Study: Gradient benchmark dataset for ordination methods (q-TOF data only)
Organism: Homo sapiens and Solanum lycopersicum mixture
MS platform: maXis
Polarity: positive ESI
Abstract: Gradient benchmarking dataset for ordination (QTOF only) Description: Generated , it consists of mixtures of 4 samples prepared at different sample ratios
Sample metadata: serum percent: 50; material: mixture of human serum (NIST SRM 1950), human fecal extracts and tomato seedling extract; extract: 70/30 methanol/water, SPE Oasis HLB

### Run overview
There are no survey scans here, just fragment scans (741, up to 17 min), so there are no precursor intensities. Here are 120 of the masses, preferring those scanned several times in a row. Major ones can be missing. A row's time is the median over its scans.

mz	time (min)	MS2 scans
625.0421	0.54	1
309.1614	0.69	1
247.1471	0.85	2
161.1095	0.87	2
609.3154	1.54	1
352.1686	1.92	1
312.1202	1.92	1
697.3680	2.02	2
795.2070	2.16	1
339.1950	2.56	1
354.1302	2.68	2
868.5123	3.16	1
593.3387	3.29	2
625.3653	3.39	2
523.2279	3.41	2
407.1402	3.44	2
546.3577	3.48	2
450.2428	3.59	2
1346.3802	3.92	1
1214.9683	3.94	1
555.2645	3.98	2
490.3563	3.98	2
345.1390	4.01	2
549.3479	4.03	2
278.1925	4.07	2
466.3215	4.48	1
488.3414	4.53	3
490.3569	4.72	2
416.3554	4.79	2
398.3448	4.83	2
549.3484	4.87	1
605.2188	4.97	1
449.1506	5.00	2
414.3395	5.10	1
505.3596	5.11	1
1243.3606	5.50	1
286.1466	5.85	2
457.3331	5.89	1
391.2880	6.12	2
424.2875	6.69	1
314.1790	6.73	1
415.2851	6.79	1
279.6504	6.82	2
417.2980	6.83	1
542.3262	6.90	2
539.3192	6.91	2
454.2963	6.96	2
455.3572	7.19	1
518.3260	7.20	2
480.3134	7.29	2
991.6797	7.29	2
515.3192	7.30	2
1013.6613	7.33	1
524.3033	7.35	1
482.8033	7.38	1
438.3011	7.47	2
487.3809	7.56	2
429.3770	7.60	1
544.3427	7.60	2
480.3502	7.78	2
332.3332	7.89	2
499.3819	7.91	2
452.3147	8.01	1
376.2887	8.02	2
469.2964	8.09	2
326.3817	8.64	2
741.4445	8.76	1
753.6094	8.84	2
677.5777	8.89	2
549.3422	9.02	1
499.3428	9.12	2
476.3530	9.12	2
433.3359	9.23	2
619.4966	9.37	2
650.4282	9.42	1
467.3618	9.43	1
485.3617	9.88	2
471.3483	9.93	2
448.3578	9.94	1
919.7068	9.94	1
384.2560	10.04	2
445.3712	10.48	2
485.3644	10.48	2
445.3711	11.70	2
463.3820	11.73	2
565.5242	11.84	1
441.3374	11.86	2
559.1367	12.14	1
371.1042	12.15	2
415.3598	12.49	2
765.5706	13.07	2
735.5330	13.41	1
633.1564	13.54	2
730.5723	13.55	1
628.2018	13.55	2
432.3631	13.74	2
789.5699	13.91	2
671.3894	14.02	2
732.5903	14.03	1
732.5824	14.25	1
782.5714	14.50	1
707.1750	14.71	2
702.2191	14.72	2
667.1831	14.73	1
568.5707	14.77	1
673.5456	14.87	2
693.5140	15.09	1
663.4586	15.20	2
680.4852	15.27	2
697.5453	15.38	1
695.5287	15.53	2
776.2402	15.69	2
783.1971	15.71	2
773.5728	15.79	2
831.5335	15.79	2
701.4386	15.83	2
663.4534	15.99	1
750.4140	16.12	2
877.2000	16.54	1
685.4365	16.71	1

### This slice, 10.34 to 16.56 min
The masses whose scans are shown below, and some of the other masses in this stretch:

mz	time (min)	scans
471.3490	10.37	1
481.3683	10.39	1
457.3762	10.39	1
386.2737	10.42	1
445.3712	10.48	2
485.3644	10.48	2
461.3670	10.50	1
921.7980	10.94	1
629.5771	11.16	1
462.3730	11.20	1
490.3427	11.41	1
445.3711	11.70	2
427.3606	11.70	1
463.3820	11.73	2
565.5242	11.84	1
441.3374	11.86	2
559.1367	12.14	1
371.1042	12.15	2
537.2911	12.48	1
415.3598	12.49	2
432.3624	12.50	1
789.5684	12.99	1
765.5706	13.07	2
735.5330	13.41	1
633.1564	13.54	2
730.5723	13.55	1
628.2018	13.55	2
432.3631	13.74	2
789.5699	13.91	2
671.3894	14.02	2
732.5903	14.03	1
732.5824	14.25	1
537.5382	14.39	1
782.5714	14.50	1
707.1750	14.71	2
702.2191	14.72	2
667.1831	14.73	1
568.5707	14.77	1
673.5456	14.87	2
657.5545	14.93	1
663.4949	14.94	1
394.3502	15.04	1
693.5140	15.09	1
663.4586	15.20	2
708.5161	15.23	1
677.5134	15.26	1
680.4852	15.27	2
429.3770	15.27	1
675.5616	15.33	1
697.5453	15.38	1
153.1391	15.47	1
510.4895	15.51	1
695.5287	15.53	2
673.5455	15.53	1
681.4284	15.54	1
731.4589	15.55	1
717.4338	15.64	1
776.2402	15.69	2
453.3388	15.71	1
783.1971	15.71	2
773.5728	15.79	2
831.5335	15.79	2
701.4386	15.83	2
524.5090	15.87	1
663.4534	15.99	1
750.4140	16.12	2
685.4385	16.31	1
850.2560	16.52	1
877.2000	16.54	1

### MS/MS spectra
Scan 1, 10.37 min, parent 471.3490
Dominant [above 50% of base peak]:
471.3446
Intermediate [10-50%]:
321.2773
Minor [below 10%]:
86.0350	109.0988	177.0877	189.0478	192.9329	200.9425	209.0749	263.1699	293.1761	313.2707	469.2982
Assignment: Ion formula probably C30H47O4+. This scan alone may not settle the call.

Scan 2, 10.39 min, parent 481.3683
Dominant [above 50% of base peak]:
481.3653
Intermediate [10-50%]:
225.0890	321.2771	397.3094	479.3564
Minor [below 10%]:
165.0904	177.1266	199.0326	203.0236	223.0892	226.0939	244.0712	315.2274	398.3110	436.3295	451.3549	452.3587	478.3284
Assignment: Reads as siloxane background ion. This scan alone may not settle the call. Confidence 0.93.

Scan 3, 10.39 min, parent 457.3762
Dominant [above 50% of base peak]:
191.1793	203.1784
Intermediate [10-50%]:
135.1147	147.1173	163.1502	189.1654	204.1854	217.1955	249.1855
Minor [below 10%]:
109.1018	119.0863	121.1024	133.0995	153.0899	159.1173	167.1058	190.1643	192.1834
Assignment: Small ions: 159.1173 C12H15+, 147.1173 C11H15+, 119.0863 C9H11+, 109.1018 C8H13+.

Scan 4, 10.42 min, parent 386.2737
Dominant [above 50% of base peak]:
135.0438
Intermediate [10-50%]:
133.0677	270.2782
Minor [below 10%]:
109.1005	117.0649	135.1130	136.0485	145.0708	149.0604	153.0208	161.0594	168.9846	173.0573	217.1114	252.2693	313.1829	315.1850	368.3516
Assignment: Ion formula probably C24H36NO3+. This scan alone may not settle the call. Confidence 0.87.
Peak assignments: 109.1005 C8H13+; 135.0438 C8H7O2+; 149.0604 C9H9O2+; 161.0594 C10H9O2+

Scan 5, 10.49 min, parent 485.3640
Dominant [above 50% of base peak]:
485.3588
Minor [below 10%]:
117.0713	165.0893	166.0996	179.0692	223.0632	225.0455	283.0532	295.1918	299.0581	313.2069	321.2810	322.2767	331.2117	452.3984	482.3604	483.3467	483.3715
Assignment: Ion formula C29H50NaO4+; adduct and structure open. This ion alone may not settle the call.

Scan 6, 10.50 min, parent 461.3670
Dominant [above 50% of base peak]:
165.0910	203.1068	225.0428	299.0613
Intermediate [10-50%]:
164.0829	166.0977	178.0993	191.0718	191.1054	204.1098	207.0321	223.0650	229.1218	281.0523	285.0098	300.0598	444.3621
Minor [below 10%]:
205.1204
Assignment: Small ions: 166.0977 C8H12N3O+.

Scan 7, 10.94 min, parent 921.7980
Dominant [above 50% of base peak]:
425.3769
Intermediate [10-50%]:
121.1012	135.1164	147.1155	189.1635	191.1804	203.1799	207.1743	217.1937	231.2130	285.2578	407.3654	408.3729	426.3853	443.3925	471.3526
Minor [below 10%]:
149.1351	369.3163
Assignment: Ion formula C60H105O6+; adduct and structure open. Confidence 1.00.
Peak assignments: 121.1012 C9H13+; 135.1164 C10H15+; 189.1635 C14H21+; 191.1804 C14H23+; 203.1799 C15H23+; 207.1743 C14H23O+; 285.2578 C21H33+; 369.3163 C26H41O+; 425.3769 C30H49O+; 426.3853 C30H50O+•

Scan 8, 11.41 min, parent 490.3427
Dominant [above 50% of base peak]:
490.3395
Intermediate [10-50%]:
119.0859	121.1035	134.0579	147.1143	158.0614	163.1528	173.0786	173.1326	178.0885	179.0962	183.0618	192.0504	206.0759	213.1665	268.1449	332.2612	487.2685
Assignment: Small ions: 173.1326 C13H17+, 119.0859 C9H11+.

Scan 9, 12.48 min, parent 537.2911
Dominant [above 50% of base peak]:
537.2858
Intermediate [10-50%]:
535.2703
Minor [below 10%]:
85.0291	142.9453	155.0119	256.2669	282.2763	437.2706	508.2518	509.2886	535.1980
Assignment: Ion formula probably C33H37N4O3+.

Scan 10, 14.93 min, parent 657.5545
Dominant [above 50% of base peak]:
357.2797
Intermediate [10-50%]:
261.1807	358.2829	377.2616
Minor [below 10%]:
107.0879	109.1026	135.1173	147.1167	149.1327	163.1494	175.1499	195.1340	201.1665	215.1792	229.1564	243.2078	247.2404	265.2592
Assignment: Small ions: 149.1327 C11H17+, 147.1167 C11H15+, 135.1173 C10H15+.

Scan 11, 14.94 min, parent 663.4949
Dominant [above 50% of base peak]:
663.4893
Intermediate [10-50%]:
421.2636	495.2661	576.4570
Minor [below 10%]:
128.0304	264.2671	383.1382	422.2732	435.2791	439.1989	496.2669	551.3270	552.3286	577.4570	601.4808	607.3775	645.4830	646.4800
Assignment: Ion formula probably C36H68N2NaO7+. This scan alone may not settle the call.

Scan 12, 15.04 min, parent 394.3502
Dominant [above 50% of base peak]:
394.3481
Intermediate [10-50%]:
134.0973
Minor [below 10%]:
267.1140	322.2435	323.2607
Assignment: Likely formula C28H43N ([M+H]+, ion C28H44N+). Confidence 0.76. Likely class: Benzene and substituted derivatives. This scan alone may not settle the call.
Peak assignments: 134.0973 C9H12N+; 323.2607 C23H33N+•; 394.3481 precursor

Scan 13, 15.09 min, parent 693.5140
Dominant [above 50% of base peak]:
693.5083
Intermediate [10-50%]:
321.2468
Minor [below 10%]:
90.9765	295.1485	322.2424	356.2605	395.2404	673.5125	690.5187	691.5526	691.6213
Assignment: Ion formula C42H70NaO6+; adduct and structure open. This ion alone may not settle the call.

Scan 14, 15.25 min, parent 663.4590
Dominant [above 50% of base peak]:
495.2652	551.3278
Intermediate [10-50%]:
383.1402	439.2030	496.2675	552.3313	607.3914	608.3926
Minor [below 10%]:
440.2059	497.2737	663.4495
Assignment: C42H63O4P, seen as [M+H]+. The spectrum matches Tris(2,4-di-tert-butylphenyl)phosphate, CC(C)(C)c1ccc(OP(=O)(Oc2ccc(C(C)(C)C)cc2C(C)(C)C)Oc2ccc(C(C)(C)C)cc2C(C)(C)C)c(C(C)(C)C)c1 (MSI level 2).
Peak assignments: 383.1402 C22H24O4P+; 439.2030 C26H32O4P+; 495.2652 C30H40O4P+; 551.3278 C34H48O4P+; 607.3914 C38H56O4P+ (C4H8 lost); 663.4495 precursor

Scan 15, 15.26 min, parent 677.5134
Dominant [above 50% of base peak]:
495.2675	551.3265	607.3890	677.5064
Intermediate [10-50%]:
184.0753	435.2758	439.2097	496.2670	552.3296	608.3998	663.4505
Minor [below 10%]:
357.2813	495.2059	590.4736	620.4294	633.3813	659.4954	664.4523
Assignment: Ion formula C37H70N2NaO7+; adduct and structure open. This ion alone may not settle the call. Some main peaks are unassigned, so the spectrum may be mixed.

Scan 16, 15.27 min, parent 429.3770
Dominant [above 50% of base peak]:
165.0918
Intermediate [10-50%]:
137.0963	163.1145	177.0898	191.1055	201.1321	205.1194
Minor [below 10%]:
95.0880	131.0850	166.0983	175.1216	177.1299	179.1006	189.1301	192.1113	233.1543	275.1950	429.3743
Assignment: Ion formula C29H49O2+; adduct and structure open. This scan alone may not settle the call. Confidence 0.94.
Peak assignments: 131.0850 C10H11+; 137.0963 C9H13O+; 165.0918 C10H13O2+; 233.1543 C15H21O2+; 429.3743 precursor

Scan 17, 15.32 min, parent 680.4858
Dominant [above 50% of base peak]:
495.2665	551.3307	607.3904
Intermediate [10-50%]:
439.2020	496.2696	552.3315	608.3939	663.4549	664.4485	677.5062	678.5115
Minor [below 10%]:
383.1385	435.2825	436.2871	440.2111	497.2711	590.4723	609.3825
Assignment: Comes out with scan 14, and the two masses fit one molecule, C42H63O4P, as [M+H]+ there and [M+NH4]+ here. Likely Tris(2,4-di-tert-butylphenyl)phosphate, CC(C)(C)c1ccc(OP(=O)(Oc2ccc(C(C)(C)C)cc2C(C)(C)C)Oc2ccc(C(C)(C)C)cc2C(C)(C)C)c(C(C)(C)C)c1 (C42H63O4P, [M+NH4]+). Confidence 0.72.
Possible structures for C42H63O4P [M+NH4]+ (probability): Tris(2,4-di-tert-butylphenyl)phosphate, CC(C)(C)c1ccc(OP(=O)(Oc2ccc(C(C)(C)C)cc2C(C)(C)C)Oc2ccc(C(C)(C)C)cc2C(C)(C)C)c(C(C)(C)C)c1: 72%; none of these: 28%
Peak assignments: 439.2020 C26H32O4P+; 495.2665 C30H40O4P+; 551.3307 C34H48O4P+; 607.3904 C38H56O4P+ (C4H11N lost); 663.4549 C42H64O4P+ (NH3 lost); 664.4485 C41H63NO4P+ (CH4 lost)

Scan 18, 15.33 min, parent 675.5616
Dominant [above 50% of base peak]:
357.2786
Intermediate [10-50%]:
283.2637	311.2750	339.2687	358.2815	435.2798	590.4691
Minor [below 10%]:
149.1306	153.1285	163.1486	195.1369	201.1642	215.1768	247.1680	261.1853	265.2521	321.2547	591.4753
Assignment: Likely formula C42H74O6 ([M+H]+, ion C42H75O6+). Confidence 0.86.
Possible structures for C42H74O6 [M+H]+ (probability): CCCCCCC(O)CCCCCCCCCCC(=O)OC1CCC2(C)C(CCC3C2CC(O)C2(C)C(C(C)CCC(=O)O)CCC32)C1 (in silico): 8%; CCCCCCC(O)CCCCCCCCCCC(=O)OC1CCC2(C)C(C1)CC(O)C1C2CCC2(C)C(C(C)CCC(=O)O)CCC12 (in silico): 6%; none of these: 86%
Peak assignments: 153.1285 C10H17O+; 163.1486 C12H19+; 201.1642 C15H21+; 261.1853 C17H25O2+; 265.2521 C18H33O+; 283.2637 C18H35O2+; 311.2750 C23H35+; 339.2687 C24H35O+; 357.2786 C24H37O2+; 591.4753 C40H63O3+

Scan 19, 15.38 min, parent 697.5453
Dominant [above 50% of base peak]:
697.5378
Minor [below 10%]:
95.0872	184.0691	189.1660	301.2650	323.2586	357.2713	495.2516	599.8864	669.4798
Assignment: Comes out with scan 18, and together they fit one molecule, C42H74O6, as [M+H]+ there and [M+Na]+ here. That would make the ion C42H74NaO6+.

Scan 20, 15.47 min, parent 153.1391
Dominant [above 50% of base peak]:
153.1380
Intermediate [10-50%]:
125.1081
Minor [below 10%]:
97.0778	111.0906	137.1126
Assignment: Ion formula probably C9H17N2+. This scan alone may not settle the call.

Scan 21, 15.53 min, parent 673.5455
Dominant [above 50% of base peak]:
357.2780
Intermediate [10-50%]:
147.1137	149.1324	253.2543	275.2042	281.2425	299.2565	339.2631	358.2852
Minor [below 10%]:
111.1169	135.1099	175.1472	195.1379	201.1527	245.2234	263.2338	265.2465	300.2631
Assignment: Likely CCCCCCCCC=CCCCCCCCC(=O)OC1CCC2(C)C(C1)CC(O)C1C2CC(O)C2(C)C(C(C)CCC(=O)O)CCC12 or a close isomer (C42H72O6, [M+H]+). This scan alone may not settle the call. Confidence 0.71.
Peak assignments: 111.1169 C8H15+; 149.1324 C11H17+; 195.1379 C12H19O2+; 357.2780 C24H37O2+; 358.2852 C24H38O2+•

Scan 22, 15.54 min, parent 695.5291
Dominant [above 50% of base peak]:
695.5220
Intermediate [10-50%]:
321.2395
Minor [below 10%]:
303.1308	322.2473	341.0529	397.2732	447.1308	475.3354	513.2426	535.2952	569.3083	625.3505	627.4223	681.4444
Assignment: Appears at about the same time as scan 21, and the two masses fit one molecule, C42H72O6, as [M+H]+ there and [M+Na]+ here. Tentatively CCCCCCCCC=CCCCCCCCC(=O)OC1CCC2(C)C(C1)CC(O)C1C2CC(O)C2(C)C(C(C)CCC(=O)O)CCC12 or a related isomer (C42H72O6, [M+Na]+). This ion alone may not settle the call. Confidence 0.55.
Peak assignments: 321.2395 C18H34NaO3+; 695.5220 precursor

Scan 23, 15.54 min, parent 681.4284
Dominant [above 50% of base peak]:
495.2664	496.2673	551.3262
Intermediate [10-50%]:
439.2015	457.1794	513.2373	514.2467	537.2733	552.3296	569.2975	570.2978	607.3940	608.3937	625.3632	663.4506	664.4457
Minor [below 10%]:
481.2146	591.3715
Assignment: Ion formula probably C36H58N4NaO7+. This spectrum alone may not be enough to confirm it.

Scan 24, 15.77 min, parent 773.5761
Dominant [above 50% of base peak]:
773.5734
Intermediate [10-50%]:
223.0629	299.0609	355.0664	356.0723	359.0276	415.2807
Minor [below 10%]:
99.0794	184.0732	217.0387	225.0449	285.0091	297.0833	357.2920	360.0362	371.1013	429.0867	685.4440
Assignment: Ion formula probably C48H78NaO6+. This ion alone may not settle the call. Some main peaks are unassigned, so the spectrum may be mixed.

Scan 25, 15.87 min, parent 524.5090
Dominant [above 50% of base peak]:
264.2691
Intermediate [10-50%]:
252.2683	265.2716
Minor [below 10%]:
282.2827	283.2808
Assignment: A weak lead: Cer 33:1;O2, C33H65NO3, [M+H]+. This scan alone may not settle the call. Confidence 0.64.
Peak assignments: 252.2683 C17H34N+; 264.2691 C18H34N+

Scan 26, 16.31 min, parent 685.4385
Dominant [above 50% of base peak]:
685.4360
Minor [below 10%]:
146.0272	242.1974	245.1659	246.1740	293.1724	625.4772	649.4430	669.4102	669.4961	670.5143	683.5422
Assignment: Ion formula probably C42H63NaO4P+. This ion alone may not settle the call.

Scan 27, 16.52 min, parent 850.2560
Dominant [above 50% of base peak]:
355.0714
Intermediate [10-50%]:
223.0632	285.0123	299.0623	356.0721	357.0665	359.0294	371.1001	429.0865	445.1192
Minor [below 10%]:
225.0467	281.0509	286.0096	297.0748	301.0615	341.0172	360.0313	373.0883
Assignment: Reads as siloxane background ion. Confidence 0.95.

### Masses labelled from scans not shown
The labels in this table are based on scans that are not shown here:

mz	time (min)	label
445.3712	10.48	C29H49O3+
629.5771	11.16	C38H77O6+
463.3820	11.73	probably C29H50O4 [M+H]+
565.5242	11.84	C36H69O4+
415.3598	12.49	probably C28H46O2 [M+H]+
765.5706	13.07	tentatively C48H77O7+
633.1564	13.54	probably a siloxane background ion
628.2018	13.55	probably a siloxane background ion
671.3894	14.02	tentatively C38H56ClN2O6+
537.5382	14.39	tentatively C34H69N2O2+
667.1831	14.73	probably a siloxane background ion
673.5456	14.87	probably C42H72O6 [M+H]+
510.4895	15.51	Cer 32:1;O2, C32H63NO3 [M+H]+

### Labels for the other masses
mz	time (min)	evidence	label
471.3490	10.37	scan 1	tentatively C30H47O4+
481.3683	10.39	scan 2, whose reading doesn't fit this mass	not assigned
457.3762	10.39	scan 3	not assigned
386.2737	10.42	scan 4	tentatively C24H36NO3+
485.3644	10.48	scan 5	probably C29H50NaO4+
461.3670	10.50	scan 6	not assigned
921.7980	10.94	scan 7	C60H105O6+
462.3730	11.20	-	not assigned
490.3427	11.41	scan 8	not assigned
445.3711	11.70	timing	probably [M+H-H2O]+ of the molecule that gives 463.3820 (C29H50O4)
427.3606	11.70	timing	probably [M+H-2H2O]+ of the molecule that gives 463.3820 (C29H50O4)
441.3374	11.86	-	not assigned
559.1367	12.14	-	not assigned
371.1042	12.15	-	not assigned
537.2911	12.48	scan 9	tentatively C33H37N4O3+
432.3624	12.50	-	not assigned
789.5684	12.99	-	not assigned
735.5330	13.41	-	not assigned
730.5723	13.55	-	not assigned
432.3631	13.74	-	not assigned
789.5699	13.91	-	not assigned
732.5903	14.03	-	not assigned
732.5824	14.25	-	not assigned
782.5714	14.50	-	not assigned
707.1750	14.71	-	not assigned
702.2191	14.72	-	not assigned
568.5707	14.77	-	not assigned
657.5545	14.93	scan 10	not assigned
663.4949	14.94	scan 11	tentatively C36H68N2NaO7+
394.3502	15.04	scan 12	probably C28H43N [M+H]+
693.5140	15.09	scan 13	probably C42H70NaO6+
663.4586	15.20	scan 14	putatively Tris(2,4-di-tert-butylphenyl)phosphate, C42H63O4P [M+H]+, usually a lab contaminant
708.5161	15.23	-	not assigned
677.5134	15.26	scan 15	probably C37H70N2NaO7+ (the spectrum may be mixed)
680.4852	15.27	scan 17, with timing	probably [M+NH4]+ of the molecule that gives 663.4586 (putatively Tris(2,4-di-tert-butylphenyl)phosphate), usually a lab contaminant
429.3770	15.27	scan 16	probably C29H49O2+
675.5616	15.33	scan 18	probably C42H74O6 [M+H]+
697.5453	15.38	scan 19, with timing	probably [M+Na]+ of the molecule that gives 675.5616 (C42H74O6)
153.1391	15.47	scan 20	tentatively C9H17N2+
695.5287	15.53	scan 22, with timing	probably [M+Na]+ of the molecule that gives 673.5455 (C42H72O6)
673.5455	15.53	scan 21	likely CCCCCCCCC=CCCCCCCCC(=O)OC1CCC2(C)C(C1)CC(O)C1C2CC(O)C2(C)C(C(C)CCC(=O)O)CCC12 or an isomer, C42H72O6 [M+H]+
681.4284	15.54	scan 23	tentatively C36H58N4NaO7+
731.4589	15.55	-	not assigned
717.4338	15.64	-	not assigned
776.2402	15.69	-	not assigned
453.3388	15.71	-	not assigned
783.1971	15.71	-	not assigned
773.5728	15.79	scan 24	tentatively C48H78NaO6+ (the spectrum may be mixed)
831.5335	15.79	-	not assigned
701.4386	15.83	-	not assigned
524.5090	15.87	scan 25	tentatively Cer 33:1;O2, C33H65NO3 [M+H]+
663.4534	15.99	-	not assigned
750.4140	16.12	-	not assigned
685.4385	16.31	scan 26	tentatively C42H63NaO4P+
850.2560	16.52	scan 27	probably a siloxane background ion
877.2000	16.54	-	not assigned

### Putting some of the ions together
- At 11.73 min, 3 masses probably come from one molecule, C29H50O4: 463.3820 [M+H]+, 445.3711 [M+H-H2O]+ and 427.3606 [M+H-2H2O]+.
- At 15.20 min, 2 masses probably come from one molecule, putatively Tris(2,4-di-tert-butylphenyl)phosphate (C42H63O4P), usually a lab contaminant: 663.4586 [M+H]+ and 680.4852 [M+NH4]+.
- At 15.33 min, 2 masses probably come from one molecule, C42H74O6: 675.5616 [M+H]+ and 697.5453 [M+Na]+.
- At 15.53 min, 2 masses probably come from one molecule, likely CCCCCCCCC=CCCCCCCCC(=O)OC1CCC2(C)C(C1)CC(O)C1C2CC(O)C2(C)C(C(C)CCC(=O)O)CCC12 or an isomer (C42H72O6): 673.5455 [M+H]+ and 695.5287 [M+Na]+.